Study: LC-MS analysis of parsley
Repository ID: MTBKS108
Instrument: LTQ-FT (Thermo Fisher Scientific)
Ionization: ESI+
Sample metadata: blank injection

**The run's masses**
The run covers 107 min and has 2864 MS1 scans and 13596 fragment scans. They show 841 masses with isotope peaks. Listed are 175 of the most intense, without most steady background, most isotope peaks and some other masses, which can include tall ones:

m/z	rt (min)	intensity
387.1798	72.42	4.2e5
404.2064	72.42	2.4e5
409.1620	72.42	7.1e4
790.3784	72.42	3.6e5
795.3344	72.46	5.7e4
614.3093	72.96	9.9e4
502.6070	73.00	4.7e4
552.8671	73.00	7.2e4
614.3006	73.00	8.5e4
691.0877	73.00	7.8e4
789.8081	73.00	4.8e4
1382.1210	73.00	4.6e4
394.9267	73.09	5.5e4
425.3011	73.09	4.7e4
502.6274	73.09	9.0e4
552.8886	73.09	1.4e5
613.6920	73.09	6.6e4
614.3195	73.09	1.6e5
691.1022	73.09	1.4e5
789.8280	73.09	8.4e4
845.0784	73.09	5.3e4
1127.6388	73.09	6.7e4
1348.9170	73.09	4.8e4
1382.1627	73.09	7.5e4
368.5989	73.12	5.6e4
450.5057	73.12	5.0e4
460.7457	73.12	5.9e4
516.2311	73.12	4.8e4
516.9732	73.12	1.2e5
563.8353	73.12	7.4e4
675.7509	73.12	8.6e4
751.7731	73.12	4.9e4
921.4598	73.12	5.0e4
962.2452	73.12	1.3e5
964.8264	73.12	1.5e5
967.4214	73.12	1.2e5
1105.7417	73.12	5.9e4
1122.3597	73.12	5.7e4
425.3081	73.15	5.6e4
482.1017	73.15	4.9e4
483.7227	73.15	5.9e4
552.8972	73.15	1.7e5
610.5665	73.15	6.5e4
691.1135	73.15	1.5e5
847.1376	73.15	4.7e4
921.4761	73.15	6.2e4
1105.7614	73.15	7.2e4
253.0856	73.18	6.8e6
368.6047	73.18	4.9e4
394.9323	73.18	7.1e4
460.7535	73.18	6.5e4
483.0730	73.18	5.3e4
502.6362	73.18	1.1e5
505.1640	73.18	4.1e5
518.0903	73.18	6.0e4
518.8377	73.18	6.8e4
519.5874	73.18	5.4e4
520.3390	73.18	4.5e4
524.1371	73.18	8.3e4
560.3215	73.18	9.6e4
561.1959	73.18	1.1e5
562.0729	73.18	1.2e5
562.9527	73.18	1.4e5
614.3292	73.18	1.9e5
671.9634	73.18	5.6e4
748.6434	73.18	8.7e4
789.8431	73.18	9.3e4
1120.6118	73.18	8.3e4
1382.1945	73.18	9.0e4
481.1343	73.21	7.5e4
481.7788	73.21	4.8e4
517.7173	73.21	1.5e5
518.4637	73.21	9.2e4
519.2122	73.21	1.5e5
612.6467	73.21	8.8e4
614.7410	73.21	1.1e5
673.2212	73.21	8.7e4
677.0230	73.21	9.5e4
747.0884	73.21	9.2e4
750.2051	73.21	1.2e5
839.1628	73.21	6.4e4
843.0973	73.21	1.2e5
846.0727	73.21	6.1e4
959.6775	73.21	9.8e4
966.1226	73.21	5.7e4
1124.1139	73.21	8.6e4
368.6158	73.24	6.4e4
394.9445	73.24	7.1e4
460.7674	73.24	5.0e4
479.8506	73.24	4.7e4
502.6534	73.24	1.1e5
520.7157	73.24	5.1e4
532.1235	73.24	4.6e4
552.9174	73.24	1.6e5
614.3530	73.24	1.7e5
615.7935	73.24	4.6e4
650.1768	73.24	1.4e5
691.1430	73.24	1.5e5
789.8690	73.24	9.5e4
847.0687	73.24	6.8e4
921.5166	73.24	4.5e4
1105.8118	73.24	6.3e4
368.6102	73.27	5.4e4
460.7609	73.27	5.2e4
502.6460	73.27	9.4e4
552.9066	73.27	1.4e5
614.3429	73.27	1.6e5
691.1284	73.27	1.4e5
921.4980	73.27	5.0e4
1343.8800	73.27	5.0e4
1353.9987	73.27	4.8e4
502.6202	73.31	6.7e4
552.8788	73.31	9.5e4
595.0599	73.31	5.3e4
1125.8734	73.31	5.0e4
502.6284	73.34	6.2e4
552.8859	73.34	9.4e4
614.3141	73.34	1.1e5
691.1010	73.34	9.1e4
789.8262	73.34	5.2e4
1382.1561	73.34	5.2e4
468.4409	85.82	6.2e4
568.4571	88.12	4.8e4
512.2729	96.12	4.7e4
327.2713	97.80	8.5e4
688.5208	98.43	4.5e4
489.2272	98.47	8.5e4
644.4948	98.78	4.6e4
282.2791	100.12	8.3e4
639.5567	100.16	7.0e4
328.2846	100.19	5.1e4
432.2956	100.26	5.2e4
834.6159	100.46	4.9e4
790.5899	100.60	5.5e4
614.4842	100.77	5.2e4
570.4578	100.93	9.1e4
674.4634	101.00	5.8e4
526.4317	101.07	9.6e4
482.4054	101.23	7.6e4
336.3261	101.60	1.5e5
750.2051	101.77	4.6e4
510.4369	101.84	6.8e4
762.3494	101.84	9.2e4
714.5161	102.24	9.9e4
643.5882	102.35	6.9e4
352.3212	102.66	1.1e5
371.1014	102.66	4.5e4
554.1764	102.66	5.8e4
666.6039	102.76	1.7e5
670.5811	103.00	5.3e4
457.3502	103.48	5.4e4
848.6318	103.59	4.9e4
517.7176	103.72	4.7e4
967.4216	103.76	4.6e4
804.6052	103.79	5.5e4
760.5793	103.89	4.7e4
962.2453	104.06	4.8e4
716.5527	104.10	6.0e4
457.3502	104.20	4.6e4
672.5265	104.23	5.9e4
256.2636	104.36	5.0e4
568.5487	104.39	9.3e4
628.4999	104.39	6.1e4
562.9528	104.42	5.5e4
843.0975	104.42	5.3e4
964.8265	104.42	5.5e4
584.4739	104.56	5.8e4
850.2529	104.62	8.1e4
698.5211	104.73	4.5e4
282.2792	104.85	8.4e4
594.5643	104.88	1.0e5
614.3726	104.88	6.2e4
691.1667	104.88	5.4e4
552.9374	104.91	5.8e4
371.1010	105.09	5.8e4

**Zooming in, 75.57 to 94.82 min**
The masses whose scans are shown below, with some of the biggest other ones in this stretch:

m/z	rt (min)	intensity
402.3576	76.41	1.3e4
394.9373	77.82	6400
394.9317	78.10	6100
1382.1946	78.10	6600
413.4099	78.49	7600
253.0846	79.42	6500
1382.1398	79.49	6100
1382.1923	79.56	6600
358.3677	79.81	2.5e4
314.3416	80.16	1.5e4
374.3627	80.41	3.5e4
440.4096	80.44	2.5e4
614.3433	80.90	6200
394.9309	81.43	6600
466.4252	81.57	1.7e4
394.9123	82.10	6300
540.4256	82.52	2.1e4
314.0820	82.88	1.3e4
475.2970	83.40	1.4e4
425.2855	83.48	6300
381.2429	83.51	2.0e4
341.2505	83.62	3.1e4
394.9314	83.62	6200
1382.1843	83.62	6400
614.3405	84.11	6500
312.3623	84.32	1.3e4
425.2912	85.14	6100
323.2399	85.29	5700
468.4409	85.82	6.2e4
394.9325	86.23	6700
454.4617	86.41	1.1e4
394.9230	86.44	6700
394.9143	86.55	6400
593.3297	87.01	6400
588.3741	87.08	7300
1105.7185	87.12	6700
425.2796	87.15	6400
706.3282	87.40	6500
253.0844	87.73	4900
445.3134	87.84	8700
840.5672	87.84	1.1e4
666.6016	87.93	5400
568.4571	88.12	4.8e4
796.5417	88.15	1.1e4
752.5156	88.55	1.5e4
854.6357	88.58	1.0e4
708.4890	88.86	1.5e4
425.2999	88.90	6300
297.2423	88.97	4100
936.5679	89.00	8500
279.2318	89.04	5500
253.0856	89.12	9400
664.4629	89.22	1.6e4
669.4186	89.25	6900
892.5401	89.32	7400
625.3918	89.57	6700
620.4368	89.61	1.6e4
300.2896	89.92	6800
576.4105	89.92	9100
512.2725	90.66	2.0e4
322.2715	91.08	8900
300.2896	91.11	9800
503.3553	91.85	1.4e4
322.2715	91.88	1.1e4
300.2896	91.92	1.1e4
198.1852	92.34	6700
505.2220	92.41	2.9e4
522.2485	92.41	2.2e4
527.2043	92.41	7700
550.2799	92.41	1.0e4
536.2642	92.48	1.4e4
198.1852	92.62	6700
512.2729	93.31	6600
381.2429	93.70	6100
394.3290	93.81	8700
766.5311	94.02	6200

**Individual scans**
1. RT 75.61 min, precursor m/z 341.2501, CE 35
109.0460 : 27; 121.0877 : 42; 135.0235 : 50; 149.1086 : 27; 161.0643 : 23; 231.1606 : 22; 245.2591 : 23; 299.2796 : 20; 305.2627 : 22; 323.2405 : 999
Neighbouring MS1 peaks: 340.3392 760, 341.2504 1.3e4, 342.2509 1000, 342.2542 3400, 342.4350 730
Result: Losses from the precursor: H2O to 323.2405. Candidate ion formulas, none certain: C20H37O2S+, score 0.24.

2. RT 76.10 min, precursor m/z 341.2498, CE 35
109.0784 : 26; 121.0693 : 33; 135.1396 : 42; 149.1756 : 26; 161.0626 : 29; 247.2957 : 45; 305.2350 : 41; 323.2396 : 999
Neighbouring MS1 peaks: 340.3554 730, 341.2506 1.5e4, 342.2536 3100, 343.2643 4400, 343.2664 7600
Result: Losses from the precursor: H2O to 323.2396. Candidate ion formulas, none certain: C20H37O2S+, score 0.21.

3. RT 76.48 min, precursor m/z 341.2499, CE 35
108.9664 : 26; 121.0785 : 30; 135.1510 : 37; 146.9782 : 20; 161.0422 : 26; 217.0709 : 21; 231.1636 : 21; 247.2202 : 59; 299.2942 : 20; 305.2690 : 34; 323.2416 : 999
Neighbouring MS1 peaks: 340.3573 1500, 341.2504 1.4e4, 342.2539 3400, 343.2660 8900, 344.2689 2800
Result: Candidate ion formulas, none certain: C20H37O2S+, score 0.18.

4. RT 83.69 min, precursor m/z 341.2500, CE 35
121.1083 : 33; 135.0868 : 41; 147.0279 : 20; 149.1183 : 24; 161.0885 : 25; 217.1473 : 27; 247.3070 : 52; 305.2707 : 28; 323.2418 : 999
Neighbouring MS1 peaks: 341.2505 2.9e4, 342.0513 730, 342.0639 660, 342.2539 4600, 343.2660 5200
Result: Candidate ion formulas, none certain: C20H37O2S+, score 0.12.

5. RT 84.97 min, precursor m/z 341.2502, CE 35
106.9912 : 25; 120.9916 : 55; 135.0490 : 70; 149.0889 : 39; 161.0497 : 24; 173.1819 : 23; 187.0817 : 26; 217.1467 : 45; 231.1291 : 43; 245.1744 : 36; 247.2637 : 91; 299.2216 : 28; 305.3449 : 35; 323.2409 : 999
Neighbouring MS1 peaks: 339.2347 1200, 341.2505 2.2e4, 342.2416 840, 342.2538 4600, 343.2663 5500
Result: Losses from the precursor: H2O to 323.2409. Candidate ion formulas, none certain: C20H37O2S+, score 0.28.

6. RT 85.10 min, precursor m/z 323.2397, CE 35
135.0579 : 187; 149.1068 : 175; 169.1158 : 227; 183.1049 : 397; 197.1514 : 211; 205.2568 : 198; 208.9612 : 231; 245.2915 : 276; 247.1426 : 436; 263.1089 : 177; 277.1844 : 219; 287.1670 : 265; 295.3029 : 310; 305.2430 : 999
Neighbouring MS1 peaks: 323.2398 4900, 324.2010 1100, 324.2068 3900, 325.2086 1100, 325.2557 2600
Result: No annotation.

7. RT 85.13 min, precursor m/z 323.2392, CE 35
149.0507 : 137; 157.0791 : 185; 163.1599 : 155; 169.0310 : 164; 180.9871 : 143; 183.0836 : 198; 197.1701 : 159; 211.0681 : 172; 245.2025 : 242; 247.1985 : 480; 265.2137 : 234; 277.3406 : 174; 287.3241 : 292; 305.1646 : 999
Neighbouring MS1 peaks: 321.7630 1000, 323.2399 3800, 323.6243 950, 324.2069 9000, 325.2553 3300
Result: No confident match or formula.

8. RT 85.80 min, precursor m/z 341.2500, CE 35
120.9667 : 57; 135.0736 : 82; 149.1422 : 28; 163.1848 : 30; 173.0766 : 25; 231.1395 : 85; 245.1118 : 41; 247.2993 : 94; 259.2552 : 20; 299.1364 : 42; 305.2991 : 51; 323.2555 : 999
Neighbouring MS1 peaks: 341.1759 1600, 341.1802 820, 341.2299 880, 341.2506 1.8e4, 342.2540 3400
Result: Tentative composition C20H37O2S+. This scan alone may not settle the call. Much of the strong signal is not assigned to this ion.

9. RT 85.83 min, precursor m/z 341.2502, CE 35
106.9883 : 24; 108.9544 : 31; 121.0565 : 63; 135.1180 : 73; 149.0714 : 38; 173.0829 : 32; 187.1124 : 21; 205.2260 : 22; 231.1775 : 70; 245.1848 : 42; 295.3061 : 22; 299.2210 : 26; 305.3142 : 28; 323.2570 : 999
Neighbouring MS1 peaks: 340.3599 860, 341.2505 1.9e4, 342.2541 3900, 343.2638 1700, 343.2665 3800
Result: Tentative composition C20H37O2S+. This scan alone may not settle the call. Much of the strong signal is not assigned to this ion.

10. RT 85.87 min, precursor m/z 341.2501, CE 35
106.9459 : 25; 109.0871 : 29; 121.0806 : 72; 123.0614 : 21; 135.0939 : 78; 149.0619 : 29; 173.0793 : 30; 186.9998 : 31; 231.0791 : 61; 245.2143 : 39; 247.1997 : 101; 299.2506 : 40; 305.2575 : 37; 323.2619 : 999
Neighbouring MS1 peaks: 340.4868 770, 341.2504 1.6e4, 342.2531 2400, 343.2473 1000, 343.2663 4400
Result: Tentative composition C20H37O2S+. This scan alone may not settle the call. Much of the strong signal is not assigned to this ion.

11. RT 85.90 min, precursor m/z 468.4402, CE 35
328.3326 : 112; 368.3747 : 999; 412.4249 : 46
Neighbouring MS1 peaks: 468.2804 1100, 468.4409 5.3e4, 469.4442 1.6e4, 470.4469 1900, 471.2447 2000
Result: Tentative composition C29H58NO3+. This scan alone may not settle the call. Much of the strong signal is not assigned to this ion.

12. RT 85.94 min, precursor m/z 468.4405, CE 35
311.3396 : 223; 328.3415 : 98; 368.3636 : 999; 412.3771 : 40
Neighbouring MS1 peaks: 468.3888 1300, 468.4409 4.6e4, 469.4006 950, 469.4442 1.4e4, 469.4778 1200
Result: Tentative composition C29H58NO3+. Confidence 0.59.

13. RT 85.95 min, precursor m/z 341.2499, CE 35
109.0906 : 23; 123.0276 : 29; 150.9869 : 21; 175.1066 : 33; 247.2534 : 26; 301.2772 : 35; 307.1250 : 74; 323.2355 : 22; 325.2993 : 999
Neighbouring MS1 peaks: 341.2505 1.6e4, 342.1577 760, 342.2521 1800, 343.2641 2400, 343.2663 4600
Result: Tentative composition C20H37O2S+. This scan alone may not settle the call. Much of the strong signal is not assigned to this ion.

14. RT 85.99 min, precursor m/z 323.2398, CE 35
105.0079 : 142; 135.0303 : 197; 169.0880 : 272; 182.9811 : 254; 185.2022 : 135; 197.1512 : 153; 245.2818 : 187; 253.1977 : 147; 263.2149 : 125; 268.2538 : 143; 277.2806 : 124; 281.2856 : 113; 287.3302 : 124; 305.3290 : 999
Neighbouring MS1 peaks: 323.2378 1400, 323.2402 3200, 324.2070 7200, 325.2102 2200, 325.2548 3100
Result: Tentative composition C20H35OS+. Another ion of the same compound would help confirm this. Much of the strong signal is not assigned to this ion.

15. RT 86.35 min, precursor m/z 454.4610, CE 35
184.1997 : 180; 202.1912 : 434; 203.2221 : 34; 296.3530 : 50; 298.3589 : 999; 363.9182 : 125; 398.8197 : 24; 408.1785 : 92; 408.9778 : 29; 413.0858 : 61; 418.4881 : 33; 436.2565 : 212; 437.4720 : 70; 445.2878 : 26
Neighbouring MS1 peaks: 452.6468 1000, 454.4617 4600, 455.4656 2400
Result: Tentative composition C29H60NO2+. This scan alone may not settle the call.

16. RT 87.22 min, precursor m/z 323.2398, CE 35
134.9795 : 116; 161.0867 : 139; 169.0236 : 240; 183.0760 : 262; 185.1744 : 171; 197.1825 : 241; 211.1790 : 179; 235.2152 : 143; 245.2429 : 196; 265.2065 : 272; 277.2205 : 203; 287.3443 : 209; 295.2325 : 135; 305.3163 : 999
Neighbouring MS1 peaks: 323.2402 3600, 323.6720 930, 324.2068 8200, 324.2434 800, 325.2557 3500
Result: Unassigned.

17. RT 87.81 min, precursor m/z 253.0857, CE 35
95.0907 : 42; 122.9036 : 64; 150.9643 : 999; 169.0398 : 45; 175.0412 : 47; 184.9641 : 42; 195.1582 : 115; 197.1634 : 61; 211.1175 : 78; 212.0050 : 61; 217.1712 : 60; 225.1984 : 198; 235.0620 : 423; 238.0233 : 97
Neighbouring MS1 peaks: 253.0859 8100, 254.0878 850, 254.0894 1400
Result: The ion is C16H13O3+. Another ion of the same compound would help confirm this. Much of the strong signal is not assigned to this ion.

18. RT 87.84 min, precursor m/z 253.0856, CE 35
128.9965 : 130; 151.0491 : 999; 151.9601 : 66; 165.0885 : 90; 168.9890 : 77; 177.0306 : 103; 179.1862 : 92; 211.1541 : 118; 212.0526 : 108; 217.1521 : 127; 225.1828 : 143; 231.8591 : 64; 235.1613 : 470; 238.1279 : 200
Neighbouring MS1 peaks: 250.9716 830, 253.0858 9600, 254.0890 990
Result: Tentative composition C16H13O3+. Another ion of the same compound would help confirm this. Much of the strong signal is not assigned to this ion.

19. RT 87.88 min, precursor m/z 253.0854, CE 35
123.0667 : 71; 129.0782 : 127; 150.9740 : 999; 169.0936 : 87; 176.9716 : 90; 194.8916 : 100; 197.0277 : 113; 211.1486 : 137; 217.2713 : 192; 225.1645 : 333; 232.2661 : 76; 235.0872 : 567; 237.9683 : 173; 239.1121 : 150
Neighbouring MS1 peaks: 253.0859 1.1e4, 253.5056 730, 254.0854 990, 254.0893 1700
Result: Tentative composition C16H13O3+. Another ion of the same compound would help confirm this. Much of the strong signal is not assigned to this ion.

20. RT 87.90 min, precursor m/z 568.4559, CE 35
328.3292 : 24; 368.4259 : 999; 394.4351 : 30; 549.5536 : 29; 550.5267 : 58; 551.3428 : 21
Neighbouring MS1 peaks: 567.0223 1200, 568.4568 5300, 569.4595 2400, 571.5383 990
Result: Candidate ion formulas, none certain: C33H62NO6+, score 0.30.

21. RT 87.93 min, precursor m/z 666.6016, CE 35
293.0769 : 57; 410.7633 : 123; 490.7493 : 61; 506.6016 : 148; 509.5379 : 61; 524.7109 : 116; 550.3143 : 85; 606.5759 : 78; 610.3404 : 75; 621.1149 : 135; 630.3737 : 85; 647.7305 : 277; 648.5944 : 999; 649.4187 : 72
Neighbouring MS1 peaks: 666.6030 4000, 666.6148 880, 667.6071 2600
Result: Tentatively the lipid Cer 41:2;O4 (C41H79NO5, [M+H]+). Confidence 0.57.

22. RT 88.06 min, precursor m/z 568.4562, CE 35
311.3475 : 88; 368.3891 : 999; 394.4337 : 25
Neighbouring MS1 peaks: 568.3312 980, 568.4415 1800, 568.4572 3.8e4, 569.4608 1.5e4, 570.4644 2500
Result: Candidate ion formulas, none certain: C33H62NO6+, score 0.59.

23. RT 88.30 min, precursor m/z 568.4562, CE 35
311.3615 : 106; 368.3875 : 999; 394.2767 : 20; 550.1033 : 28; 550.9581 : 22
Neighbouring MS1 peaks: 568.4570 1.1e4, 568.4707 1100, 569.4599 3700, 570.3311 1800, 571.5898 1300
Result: Candidate ion formulas, none certain: C33H62NO6+, score 0.60.

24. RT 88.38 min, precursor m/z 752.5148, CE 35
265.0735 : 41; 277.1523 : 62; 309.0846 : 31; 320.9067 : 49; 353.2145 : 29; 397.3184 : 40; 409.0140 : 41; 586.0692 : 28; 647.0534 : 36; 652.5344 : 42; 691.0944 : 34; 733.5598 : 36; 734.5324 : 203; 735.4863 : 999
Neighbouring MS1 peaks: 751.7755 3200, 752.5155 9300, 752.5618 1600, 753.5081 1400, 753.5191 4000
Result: Candidate ion formulas, none certain: C38H74NO13+, score 0.74.

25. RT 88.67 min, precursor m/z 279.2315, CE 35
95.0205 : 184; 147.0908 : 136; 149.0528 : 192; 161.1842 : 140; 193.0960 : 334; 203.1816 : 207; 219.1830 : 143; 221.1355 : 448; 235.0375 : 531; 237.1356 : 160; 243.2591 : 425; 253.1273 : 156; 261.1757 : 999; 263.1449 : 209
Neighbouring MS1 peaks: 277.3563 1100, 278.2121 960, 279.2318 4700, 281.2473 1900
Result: Tentative composition C18H31O2+. Another ion of the same compound would help confirm this. Much of the strong signal is not assigned to this ion.

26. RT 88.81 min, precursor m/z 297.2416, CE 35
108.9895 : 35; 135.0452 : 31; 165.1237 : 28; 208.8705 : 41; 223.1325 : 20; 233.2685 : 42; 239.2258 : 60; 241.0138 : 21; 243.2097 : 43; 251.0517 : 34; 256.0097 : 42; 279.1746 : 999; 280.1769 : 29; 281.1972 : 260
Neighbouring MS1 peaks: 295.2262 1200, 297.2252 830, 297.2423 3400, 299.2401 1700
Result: Tentative composition C18H33O3+. This scan alone may not settle the call. Much of the strong signal is not assigned to this ion.

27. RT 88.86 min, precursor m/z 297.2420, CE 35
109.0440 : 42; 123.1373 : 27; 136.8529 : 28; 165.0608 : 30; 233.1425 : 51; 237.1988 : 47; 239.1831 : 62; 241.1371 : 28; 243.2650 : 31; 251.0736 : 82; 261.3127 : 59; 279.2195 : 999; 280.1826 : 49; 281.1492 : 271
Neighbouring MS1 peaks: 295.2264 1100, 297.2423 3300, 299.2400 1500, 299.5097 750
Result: Tentative composition C18H33O3+. This scan alone may not settle the call. Much of the strong signal is not assigned to this ion.

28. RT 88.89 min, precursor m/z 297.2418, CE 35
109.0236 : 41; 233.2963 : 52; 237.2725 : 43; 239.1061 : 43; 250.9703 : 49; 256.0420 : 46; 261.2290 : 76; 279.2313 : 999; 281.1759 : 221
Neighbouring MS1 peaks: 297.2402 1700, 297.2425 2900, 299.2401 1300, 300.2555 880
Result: Losses from the precursor: H2O to 279.2313. Tentative composition C18H33O3+. Confidence 0.86.

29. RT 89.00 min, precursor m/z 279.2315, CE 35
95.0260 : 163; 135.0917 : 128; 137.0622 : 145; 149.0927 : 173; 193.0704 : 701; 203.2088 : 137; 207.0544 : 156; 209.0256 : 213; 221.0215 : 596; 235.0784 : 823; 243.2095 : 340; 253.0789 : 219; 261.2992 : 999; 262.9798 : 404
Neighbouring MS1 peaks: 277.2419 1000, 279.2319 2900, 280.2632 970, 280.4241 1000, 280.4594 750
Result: Losses from the precursor: 2 H2O to 243.2095. Tentative composition C18H31O2+. Much of the strong signal is not assigned to this ion.

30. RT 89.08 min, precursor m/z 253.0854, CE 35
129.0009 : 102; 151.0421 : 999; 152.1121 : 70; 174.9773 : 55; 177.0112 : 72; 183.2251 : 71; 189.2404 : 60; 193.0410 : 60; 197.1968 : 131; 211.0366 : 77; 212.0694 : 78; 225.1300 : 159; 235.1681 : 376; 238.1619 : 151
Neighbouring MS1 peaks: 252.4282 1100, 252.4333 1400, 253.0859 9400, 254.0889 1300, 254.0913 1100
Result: The ion is C16H13O3+. Another ion of the same compound would help confirm this. Much of the strong signal is not assigned to this ion.

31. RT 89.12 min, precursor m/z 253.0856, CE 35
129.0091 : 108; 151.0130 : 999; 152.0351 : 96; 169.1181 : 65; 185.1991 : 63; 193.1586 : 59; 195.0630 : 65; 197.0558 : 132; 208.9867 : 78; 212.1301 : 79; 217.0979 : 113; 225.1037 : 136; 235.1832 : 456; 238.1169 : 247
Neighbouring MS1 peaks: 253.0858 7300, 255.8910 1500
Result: Tentative composition C16H13O3+. Another ion of the same compound would help confirm this. Much of the strong signal is not assigned to this ion.

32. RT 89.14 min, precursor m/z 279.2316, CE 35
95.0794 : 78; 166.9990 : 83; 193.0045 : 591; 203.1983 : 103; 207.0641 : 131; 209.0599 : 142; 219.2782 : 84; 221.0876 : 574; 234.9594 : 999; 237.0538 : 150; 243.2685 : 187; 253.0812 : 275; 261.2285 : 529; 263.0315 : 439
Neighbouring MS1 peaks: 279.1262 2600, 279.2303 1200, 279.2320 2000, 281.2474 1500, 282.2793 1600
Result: No confident match or formula. The spectrum may be mixed.

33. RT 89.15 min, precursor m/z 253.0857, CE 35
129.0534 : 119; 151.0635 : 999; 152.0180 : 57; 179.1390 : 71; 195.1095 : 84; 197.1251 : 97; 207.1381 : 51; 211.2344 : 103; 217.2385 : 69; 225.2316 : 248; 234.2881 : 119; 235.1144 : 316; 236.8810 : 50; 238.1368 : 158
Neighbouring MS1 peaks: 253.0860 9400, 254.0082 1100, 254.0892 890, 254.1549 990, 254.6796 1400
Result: The ion is C16H13O3+. Another ion of the same compound would help confirm this. Much of the strong signal is not assigned to this ion.

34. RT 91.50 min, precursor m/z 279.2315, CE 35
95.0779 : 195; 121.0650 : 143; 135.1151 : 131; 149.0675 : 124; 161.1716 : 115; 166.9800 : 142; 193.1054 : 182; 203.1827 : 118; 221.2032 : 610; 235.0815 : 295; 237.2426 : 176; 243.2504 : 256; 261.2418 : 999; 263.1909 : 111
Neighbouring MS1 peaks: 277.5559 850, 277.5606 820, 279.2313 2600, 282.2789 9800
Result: By mass alone: 121.0650 C8H9O+.

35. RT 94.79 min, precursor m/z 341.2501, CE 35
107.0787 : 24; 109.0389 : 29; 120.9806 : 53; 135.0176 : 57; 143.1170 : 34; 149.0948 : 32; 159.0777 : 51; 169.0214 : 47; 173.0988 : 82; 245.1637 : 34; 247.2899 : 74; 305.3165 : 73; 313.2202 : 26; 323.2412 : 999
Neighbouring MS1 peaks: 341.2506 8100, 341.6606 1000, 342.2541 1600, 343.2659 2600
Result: Candidate ion formulas, none certain: C20H37O2S+, score 0.11.

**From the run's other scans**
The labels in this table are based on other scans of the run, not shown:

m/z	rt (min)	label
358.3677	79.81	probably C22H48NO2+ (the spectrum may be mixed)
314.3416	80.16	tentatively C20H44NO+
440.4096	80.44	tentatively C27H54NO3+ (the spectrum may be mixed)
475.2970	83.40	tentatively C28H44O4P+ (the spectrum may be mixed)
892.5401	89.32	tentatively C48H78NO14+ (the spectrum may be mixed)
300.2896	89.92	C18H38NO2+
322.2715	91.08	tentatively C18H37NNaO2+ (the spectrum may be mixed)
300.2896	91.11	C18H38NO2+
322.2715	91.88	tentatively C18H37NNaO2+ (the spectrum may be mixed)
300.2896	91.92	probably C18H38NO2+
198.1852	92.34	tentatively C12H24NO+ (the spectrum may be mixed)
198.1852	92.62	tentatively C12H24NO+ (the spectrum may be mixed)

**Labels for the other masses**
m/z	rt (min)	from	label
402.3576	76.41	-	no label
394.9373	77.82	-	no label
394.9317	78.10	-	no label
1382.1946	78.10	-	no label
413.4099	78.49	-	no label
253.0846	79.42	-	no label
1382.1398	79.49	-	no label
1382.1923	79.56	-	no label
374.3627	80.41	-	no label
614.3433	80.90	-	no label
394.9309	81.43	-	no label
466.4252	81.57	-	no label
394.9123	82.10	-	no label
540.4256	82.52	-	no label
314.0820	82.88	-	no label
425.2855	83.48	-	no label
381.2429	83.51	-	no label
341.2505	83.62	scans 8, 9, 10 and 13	tentatively C20H37O2S+ (the spectrum may be mixed)
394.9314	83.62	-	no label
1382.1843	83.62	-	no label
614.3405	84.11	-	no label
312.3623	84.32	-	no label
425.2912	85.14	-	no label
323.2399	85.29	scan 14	tentatively C20H35OS+ (the spectrum may be mixed)
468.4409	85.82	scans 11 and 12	tentatively C29H58NO3+ (the spectrum may be mixed)
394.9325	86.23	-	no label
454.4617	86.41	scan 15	tentatively C29H60NO2+
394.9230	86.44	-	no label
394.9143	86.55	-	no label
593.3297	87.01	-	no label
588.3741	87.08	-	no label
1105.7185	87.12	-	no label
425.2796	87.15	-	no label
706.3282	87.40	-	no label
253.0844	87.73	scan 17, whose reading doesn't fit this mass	no label
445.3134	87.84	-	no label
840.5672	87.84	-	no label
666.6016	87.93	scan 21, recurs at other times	tentatively Cer 41:2;O4, C41H79NO5 [M+H]+ (perhaps background, or a peak's tail)
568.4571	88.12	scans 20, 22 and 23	no label
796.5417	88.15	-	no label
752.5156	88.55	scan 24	no label
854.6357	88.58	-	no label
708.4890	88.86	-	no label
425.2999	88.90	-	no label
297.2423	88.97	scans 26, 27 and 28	tentatively C18H33O3+ (the spectrum may be mixed)
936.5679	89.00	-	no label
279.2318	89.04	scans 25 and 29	tentatively C18H31O2+ (the spectrum may be mixed)
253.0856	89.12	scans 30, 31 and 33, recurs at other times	probably C16H13O3+ (the spectrum may be mixed) (perhaps background, or a peak's tail)
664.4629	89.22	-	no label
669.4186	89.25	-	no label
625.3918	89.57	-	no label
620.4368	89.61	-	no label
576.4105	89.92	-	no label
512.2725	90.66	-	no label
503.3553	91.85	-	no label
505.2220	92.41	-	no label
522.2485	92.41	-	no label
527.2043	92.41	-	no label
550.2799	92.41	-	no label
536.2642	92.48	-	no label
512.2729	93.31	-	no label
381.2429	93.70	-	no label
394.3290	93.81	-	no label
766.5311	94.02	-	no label